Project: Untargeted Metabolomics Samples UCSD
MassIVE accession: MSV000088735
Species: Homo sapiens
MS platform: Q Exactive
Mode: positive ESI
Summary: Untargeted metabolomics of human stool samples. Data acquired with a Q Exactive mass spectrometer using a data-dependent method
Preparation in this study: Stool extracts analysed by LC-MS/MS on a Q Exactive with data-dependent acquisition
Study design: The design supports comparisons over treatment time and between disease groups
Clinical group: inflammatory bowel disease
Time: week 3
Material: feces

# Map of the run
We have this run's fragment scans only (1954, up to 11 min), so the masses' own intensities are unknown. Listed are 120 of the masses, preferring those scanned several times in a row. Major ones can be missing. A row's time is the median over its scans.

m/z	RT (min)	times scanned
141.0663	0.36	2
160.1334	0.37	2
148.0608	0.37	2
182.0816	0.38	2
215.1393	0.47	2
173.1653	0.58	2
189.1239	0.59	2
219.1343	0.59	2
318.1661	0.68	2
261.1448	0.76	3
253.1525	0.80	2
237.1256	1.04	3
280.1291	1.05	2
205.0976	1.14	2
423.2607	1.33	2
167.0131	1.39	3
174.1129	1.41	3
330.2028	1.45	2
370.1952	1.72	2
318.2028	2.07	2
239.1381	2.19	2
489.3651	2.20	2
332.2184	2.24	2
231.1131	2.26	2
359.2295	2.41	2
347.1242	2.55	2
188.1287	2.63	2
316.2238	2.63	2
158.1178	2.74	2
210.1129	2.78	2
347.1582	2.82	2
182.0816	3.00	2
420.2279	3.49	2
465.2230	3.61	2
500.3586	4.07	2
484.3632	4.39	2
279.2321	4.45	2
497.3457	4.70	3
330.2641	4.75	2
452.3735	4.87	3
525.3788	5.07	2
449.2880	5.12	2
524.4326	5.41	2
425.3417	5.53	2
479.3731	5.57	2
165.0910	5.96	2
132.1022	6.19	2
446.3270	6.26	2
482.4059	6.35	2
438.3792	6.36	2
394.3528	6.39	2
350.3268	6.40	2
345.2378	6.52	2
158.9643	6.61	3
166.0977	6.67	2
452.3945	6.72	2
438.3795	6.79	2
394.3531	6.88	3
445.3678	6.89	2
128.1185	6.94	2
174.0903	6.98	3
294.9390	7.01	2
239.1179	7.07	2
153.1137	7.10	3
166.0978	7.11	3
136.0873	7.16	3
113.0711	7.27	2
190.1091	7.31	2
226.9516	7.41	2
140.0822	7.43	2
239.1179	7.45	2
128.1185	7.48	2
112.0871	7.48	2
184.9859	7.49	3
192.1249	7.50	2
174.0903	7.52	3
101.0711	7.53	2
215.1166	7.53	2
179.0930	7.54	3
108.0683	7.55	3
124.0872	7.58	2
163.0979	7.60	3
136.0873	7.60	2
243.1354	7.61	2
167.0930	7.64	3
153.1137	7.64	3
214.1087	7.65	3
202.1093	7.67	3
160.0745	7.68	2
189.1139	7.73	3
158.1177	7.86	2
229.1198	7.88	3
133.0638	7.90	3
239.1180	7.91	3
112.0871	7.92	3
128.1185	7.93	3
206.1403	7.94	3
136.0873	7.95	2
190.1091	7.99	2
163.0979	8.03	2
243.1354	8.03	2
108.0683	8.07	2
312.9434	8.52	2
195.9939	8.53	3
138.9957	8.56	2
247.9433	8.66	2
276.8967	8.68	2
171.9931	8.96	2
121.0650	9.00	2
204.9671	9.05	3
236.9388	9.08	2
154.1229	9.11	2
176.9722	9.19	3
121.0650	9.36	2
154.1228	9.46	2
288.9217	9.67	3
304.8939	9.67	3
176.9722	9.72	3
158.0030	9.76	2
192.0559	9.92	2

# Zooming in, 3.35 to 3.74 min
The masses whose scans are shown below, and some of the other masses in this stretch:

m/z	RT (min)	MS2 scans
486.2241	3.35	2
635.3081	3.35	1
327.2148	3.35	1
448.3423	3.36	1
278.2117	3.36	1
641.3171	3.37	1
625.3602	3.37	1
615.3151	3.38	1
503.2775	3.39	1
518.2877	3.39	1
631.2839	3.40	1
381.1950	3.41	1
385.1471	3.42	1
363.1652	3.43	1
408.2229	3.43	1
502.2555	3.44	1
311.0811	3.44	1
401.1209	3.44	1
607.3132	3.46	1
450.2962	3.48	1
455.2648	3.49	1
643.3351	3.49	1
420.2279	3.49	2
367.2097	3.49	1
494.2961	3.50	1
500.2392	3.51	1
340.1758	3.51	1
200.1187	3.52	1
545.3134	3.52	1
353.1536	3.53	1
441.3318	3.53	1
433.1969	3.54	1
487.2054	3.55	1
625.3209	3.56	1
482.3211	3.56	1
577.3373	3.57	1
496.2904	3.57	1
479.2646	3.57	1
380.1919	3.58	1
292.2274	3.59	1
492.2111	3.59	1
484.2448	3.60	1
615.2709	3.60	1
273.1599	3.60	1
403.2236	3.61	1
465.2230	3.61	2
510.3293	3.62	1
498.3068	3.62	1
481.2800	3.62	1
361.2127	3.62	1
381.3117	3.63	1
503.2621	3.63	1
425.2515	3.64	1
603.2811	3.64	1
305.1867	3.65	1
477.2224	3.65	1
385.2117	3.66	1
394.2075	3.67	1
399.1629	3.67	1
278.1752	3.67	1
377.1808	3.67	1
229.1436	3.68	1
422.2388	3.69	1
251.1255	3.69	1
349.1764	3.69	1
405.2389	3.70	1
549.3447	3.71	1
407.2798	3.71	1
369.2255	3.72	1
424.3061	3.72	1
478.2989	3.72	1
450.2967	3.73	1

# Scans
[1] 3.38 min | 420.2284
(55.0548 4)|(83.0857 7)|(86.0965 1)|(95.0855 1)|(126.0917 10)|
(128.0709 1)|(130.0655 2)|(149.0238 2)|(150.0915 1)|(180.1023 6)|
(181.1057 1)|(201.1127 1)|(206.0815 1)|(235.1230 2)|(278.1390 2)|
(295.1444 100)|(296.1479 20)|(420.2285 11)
Best ion formula, uncertain: C25H30N3O3+. Confidence 0.71.

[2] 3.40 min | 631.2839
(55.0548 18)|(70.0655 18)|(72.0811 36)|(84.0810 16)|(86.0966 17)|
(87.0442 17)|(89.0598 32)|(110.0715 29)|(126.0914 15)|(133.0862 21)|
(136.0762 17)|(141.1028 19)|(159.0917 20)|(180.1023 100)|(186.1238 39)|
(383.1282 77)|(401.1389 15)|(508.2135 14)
By mass alone: 159.0917 C10H11N2+, 133.0862 C6H13O3+, 110.0715 C5H8N3+, 89.0598 C4H9O2+, 72.0811 C4H10N+. Possible markers: 159.0917 (tryptophan immonium), 133.0862 (polyethylene glycol unit), 110.0715 (histidine immonium). Formula: undetermined. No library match.

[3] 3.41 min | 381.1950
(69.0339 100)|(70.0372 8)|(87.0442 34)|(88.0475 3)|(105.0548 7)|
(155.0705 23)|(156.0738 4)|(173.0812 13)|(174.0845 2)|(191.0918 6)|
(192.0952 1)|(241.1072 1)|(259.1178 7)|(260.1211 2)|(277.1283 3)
By mass alone: 173.0812 C8H13O4+, 155.0705 C8H11O3+, 105.0548 C4H9O3+, 87.0442 C4H7O2+, 69.0339 C4H5O+. Formula: undetermined. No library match.

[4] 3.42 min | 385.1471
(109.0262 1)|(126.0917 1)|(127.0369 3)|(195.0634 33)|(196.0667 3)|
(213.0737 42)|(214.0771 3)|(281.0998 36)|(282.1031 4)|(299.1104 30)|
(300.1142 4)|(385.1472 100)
[M+Na]+ of C16H26O9, probably CC(O)CC(=O)OC(C)CC(=O)OC(C)CC(=O)OC(C)CC(=O)O. Confidence 0.78.
Candidates for C16H26O9 [M+Na]+, with the chance of each:
78% CC(O)CC(=O)OC(C)CC(=O)OC(C)CC(=O)OC(C)CC(=O)O
22% something else

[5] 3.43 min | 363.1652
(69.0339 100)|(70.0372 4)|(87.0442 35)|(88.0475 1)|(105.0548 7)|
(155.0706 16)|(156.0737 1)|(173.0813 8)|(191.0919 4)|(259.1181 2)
Elutes with scan 4, and the two masses fit one molecule, C16H26O9, as [M+Na]+ there and [M+H]+ here. The ion is then C16H27O9+.

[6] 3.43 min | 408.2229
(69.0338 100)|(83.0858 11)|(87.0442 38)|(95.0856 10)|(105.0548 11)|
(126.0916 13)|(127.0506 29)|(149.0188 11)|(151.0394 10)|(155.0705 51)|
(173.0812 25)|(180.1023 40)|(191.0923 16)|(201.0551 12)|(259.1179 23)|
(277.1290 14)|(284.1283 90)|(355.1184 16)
By mass alone: 173.0812 C8H13O4+, 155.0705 C8H11O3+, 127.0506 C5H7N2O2+, 87.0442 C4H7O2+, 69.0338 C4H5O+. Ranked ion formulas (unconfirmed): C18H34NO9+ 0.44. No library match.

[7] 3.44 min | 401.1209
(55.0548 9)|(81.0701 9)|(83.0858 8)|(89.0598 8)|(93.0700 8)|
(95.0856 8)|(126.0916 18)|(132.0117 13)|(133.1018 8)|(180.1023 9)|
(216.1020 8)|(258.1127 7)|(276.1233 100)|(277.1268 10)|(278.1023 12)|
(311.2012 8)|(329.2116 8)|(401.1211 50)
Comes out with scan 4, and together they fit one molecule, C16H26O9, as [M+Na]+ there and [M+K]+ here. The ion is then C16H26KO9+.

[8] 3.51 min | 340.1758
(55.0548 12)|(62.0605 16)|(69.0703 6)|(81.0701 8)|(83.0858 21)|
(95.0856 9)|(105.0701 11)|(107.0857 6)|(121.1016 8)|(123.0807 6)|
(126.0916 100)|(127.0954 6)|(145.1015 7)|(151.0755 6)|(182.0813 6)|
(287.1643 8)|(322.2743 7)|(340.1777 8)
Ion formula C17H26NO6+; adduct and structure open. Confidence 0.91.

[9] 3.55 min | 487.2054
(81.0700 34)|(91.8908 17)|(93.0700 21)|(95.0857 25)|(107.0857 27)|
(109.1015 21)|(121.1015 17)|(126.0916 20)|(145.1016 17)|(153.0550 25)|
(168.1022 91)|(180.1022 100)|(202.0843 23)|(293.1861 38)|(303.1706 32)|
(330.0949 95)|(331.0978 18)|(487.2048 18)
By mass alone: 153.0550 C8H9O3+, 109.1015 C8H13+, 107.0857 C8H11+, 95.0857 C7H11+, 81.0700 C6H9+. Ranked ion formulas (unconfirmed): C23H32N2NaO8+ 0.16. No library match.

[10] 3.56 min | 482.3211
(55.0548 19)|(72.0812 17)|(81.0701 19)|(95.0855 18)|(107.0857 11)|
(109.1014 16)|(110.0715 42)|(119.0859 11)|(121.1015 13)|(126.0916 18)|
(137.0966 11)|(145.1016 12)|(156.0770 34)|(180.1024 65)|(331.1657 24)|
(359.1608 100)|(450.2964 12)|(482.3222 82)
Mass differences fit CH4O to 450.2964. By mass alone: 156.0770 C6H10N3O2+, 126.0916 C7H12NO+, 110.0715 C5H8N3+, 81.0701 C6H9+, 55.0548 C4H7+. Possible markers: 110.0715 (histidine immonium). Formula: undetermined. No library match.

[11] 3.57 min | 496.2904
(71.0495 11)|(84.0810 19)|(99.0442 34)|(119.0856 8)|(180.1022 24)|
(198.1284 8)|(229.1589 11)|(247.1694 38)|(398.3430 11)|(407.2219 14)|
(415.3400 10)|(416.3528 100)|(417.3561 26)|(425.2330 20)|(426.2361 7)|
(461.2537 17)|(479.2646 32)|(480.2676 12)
Mass differences fit NH3 to 479.2646, H2O + NH3 to 461.2537. Ion formula C26H42NO8+; adduct and structure open. A better scan would help confirm this. Confidence 0.96.

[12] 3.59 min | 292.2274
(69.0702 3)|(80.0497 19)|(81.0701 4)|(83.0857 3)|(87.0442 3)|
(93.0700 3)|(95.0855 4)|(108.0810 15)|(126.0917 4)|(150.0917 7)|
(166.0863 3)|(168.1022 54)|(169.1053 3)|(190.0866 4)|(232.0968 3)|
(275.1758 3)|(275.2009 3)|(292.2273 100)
Ion formula C18H30NO2+; adduct and structure open. Confidence 0.98.

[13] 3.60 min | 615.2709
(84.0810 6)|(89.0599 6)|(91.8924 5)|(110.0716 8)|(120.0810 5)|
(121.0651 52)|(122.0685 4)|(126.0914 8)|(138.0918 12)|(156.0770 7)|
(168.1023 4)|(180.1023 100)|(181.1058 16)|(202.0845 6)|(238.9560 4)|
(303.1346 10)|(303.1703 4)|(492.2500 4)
By mass alone: 156.0770 C6H10N3O2+, 138.0918 C8H12NO+, 126.0914 C7H12NO+, 121.0651 C8H9O+, 110.0716 C5H8N3+. Formula: undetermined. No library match.

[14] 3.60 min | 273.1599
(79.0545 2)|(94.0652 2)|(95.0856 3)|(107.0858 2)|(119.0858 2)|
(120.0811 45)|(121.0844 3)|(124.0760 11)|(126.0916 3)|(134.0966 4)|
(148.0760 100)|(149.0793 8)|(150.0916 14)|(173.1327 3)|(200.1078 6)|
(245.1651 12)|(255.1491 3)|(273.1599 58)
Best ion formula, uncertain: C16H21N2O2+. Possibly formed in the source. Confidence 0.53.

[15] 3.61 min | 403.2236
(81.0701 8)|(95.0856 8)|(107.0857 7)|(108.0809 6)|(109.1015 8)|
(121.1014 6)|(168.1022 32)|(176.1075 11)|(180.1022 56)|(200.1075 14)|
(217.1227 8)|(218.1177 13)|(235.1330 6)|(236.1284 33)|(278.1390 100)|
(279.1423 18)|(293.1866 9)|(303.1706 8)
C22H31N2O5+; most likely C22H30N2O5 as [M+H]+. No structure assigned. Another ion of the same compound would help confirm this. Confidence 0.79.

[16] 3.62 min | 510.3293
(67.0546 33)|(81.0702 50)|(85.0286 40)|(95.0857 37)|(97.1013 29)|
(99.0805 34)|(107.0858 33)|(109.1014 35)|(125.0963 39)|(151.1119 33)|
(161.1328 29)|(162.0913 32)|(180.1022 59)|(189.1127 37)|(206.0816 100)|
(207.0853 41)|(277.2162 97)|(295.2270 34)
Ion formula C24H48NO10+; adduct and structure open. Confidence 0.90.

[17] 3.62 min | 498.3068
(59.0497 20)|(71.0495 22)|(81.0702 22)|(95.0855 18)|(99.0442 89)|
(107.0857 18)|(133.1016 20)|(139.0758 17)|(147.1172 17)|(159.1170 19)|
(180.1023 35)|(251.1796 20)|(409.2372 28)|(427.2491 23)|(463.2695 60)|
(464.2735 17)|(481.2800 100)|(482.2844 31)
Best ion formula, uncertain: C26H44NO8+. Confidence 0.81.

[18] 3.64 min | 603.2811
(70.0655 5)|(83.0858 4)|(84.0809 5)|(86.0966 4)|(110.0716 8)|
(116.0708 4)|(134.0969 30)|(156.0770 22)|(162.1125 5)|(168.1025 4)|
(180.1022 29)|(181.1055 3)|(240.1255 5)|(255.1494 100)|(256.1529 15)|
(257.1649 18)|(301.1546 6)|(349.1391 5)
Best ion formula, uncertain: C33H39N4O7+. Confidence 0.63. Likely class: Tetrapyrroles and derivatives.

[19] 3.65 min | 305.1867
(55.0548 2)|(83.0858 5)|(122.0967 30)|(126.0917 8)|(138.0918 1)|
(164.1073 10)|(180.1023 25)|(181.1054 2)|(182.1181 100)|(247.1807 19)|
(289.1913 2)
By mass alone: 164.1073 C10H14NO+, 126.0917 C7H12NO+, 122.0967 C8H12N+. Ranked ion formulas (unconfirmed): C17H25N2O3+ 0.76. If right, neutral C17H24N2O3, [M+H]+. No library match.

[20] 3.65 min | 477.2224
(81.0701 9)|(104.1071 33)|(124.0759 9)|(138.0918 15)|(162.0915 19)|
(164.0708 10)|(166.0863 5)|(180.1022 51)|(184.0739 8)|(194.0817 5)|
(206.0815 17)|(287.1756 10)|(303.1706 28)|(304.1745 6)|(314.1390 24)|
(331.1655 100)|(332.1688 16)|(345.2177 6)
Mass differences fit C6H10O4 to 331.1655. By mass alone: 138.0918 C8H12NO+, 124.0759 C7H10NO+, 104.1071 C5H14NO+, 81.0701 C6H9+. Possible markers: 104.1071 (choline). Formula: undetermined. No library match.

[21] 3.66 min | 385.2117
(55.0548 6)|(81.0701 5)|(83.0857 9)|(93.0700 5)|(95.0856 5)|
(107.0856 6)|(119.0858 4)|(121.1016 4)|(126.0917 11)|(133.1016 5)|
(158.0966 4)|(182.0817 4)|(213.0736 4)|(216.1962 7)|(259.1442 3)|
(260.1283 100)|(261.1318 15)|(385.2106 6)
By mass alone: 126.0917 C7H12NO+, 107.0856 C8H11+, 83.0857 C6H11+, 81.0701 C6H9+, 55.0548 C4H7+. Ranked ion formulas (unconfirmed): C22H29N2O4+ 0.18. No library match.

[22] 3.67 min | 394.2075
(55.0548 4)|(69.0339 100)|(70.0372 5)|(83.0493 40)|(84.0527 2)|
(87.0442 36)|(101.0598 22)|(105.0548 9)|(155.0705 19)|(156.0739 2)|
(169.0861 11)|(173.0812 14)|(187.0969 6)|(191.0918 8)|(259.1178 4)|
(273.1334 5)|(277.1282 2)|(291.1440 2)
C17H32NO9+; most likely C17H28O9 as [M+NH4]+. No structure assigned. Confidence 0.99. Likely class: Carboxylic acids and derivatives.

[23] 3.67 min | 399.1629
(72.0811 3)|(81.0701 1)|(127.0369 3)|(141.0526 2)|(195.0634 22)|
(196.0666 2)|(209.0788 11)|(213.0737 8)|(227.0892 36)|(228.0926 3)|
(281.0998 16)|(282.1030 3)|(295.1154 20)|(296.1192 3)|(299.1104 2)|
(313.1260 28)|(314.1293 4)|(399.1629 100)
Appears at about the same time as scan 22, and the two masses fit one molecule, C17H28O9, as [M+NH4]+ there and [M+Na]+ here. The ion is then C17H28NaO9+.

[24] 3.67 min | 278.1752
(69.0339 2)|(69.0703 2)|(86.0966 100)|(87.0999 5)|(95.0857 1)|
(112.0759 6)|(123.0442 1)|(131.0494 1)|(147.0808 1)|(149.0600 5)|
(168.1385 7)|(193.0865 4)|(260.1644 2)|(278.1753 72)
[M+H]+ of C16H23NO3, probably O=C(CCCCc1ccc(O)c(O)c1)N1CCCCC1. Confidence 0.80. Likely class: Piperidines.
Candidates for C16H23NO3 [M+H]+, with the chance of each:
80% O=C(CCCCc1ccc(O)c(O)c1)N1CCCCC1
20% something else

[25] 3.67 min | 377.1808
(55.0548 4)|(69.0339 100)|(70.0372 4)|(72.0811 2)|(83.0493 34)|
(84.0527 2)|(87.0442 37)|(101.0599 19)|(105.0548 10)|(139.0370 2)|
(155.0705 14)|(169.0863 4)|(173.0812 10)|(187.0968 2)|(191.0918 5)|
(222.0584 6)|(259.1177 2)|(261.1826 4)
Appears at about the same time as scan 22, and the two masses fit one molecule, C17H28O9, as [M+NH4]+ there and [M+H]+ here. The ion is then C17H29O9+.
Candidates for C17H28O9 [M+H]+, with the chance of each:
15% COC(=O)CC(C)OC(=O)CC(C)OC(=O)CC(C)OC(=O)CC(C)O (in silico)
3% COC(C)CC(=O)OC(C)CC(=O)OC(C)CC(=O)OC(C)CC(=O)O (in silico)
82% something else

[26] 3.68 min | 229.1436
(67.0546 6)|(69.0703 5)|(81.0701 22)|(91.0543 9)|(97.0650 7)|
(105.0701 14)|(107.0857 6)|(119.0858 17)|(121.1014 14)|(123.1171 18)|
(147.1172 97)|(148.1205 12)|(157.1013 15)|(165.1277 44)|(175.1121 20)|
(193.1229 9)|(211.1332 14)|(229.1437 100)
Mass differences fit H2O to 211.1332, 3 H2O to 175.1121, CH2O2 + H2O to 165.1277. Likely the lipid FA 12:2;O2 (C12H20O4, [M+H]+). Confidence 0.77.

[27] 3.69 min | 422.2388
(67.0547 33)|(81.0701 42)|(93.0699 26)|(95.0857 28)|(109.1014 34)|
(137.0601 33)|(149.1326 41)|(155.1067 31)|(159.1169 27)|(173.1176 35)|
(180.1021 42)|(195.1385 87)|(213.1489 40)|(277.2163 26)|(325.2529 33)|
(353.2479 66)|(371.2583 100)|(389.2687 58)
By mass alone: 173.1176 C9H17O3+, 149.1326 C11H17+, 109.1014 C8H13+, 81.0701 C6H9+, 67.0547 C5H7+. Formula: undetermined. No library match.

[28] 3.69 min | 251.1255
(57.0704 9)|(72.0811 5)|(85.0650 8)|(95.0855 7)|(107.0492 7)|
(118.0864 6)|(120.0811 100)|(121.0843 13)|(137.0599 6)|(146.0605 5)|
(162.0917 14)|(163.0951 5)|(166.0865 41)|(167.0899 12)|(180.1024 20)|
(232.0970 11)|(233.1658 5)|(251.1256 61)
Comes out with scan 26, and together they fit one molecule, C12H20O4, as [M+H]+ there and [M+Na]+ here. Without that clue: By mass alone: 120.0811 C8H10N+, 118.0864 C5H12NO2+, 95.0855 C7H11+, 85.0650 C5H9O+, 57.0704 C4H9+. Possible markers: 120.0811 (phenylalanine immonium). Formula: undetermined. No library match.

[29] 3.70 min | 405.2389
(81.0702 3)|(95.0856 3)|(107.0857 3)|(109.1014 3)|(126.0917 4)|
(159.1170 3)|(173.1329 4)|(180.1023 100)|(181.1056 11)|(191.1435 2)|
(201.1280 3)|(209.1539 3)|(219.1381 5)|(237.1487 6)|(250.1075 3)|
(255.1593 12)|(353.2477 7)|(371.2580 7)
Ranked ion formulas (unconfirmed): C22H33N2O5+ 0.55. If right, neutral C22H32N2O5, [M+H]+. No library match.

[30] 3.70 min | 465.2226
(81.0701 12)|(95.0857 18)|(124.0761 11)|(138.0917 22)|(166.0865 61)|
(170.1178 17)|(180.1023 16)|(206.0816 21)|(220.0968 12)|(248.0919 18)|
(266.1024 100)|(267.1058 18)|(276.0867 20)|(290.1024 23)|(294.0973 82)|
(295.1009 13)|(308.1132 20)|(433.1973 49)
Mass differences fit CH4O to 433.1973. By mass alone: 170.1178 C9H16NO2+, 138.0917 C8H12NO+, 124.0761 C7H10NO+, 95.0857 C7H11+, 81.0701 C6H9+. Ranked ion formulas (unconfirmed): C23H33N2O8+ 0.10. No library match.

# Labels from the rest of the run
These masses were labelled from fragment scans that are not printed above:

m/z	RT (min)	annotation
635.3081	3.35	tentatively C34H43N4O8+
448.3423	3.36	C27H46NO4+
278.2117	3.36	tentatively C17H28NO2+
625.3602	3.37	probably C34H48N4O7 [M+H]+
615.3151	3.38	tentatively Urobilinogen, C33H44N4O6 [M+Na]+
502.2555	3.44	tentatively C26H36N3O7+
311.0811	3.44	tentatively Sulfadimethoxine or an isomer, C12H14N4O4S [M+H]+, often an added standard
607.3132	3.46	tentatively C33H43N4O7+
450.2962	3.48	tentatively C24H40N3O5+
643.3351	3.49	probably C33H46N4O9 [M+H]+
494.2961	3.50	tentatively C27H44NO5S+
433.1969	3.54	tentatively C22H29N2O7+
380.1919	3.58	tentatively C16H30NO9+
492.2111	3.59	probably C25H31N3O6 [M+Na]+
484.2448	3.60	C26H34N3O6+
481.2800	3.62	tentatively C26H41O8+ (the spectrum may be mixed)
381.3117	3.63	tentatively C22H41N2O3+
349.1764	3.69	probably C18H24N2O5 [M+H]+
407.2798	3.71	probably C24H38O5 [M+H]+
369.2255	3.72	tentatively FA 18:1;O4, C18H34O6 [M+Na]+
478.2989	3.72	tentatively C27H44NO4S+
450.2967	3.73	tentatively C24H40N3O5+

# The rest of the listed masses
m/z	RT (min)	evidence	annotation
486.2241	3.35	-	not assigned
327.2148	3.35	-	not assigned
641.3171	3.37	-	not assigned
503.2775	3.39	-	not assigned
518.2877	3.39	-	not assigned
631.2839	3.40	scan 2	not assigned
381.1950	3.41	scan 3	not assigned
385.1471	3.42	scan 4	likely CC(O)CC(=O)OC(C)CC(=O)OC(C)CC(=O)OC(C)CC(=O)O, C16H26O9 [M+Na]+
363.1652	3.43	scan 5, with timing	probably [M+H]+ of the molecule that gives 385.1471 (C16H26O9)
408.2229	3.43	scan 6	not assigned
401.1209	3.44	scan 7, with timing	probably [M+K]+ of the molecule that gives 385.1471 (C16H26O9)
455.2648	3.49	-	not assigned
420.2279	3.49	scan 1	tentatively C25H30N3O3+
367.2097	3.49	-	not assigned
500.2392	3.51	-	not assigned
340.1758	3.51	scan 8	C17H26NO6+
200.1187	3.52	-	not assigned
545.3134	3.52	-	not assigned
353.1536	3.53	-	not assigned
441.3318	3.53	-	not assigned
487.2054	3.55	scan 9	not assigned
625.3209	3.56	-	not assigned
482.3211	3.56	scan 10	not assigned
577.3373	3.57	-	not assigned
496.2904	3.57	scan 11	probably C26H42NO8+
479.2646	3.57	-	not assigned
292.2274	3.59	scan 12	C18H30NO2+
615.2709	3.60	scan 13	not assigned
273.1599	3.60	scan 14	tentatively C16H21N2O2+
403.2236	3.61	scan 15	probably C22H30N2O5 [M+H]+
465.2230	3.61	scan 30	not assigned
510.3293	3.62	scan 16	C24H48NO10+
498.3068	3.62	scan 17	tentatively C26H44NO8+
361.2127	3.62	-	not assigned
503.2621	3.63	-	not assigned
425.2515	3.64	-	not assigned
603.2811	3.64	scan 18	tentatively C33H39N4O7+
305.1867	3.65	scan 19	not assigned
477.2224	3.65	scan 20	not assigned
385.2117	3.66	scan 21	not assigned
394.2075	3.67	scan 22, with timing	probably [M+NH4]+ of the molecule that gives 377.1808 (C17H28O9)
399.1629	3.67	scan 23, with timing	probably [M+Na]+ of the molecule that gives 377.1808 (C17H28O9)
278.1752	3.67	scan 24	likely O=C(CCCCc1ccc(O)c(O)c1)N1CCCCC1, C16H23NO3 [M+H]+
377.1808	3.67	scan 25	probably C17H28O9 [M+H]+
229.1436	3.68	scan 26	likely FA 12:2;O2, C12H20O4 [M+H]+
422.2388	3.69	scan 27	not assigned
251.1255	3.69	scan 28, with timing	probably [M+Na]+ of the molecule that gives 229.1436 (likely FA 12:2;O2)
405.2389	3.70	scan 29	not assigned
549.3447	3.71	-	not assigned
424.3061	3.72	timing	probably [M+NH4]+ of the molecule that gives 407.2798 (C24H38O5)

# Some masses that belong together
- At 3.42 min, 3 masses probably come from one molecule, likely CC(O)CC(=O)OC(C)CC(=O)OC(C)CC(=O)OC(C)CC(=O)O (C16H26O9): 385.1471 [M+Na]+, 363.1652 [M+H]+ and 401.1209 [M+K]+.
- At 3.67 min, 3 masses probably come from one molecule, C17H28O9: 377.1808 [M+H]+, 399.1629 [M+Na]+ and 394.2075 [M+NH4]+.
- At 3.68 min, 2 masses probably come from one molecule, likely FA 12:2;O2 (C12H20O4): 229.1436 [M+H]+ and 251.1255 [M+Na]+.
- At 3.71 min, 2 masses probably come from one molecule, C24H38O5: 407.2798 [M+H]+ and 424.3061 [M+NH4]+.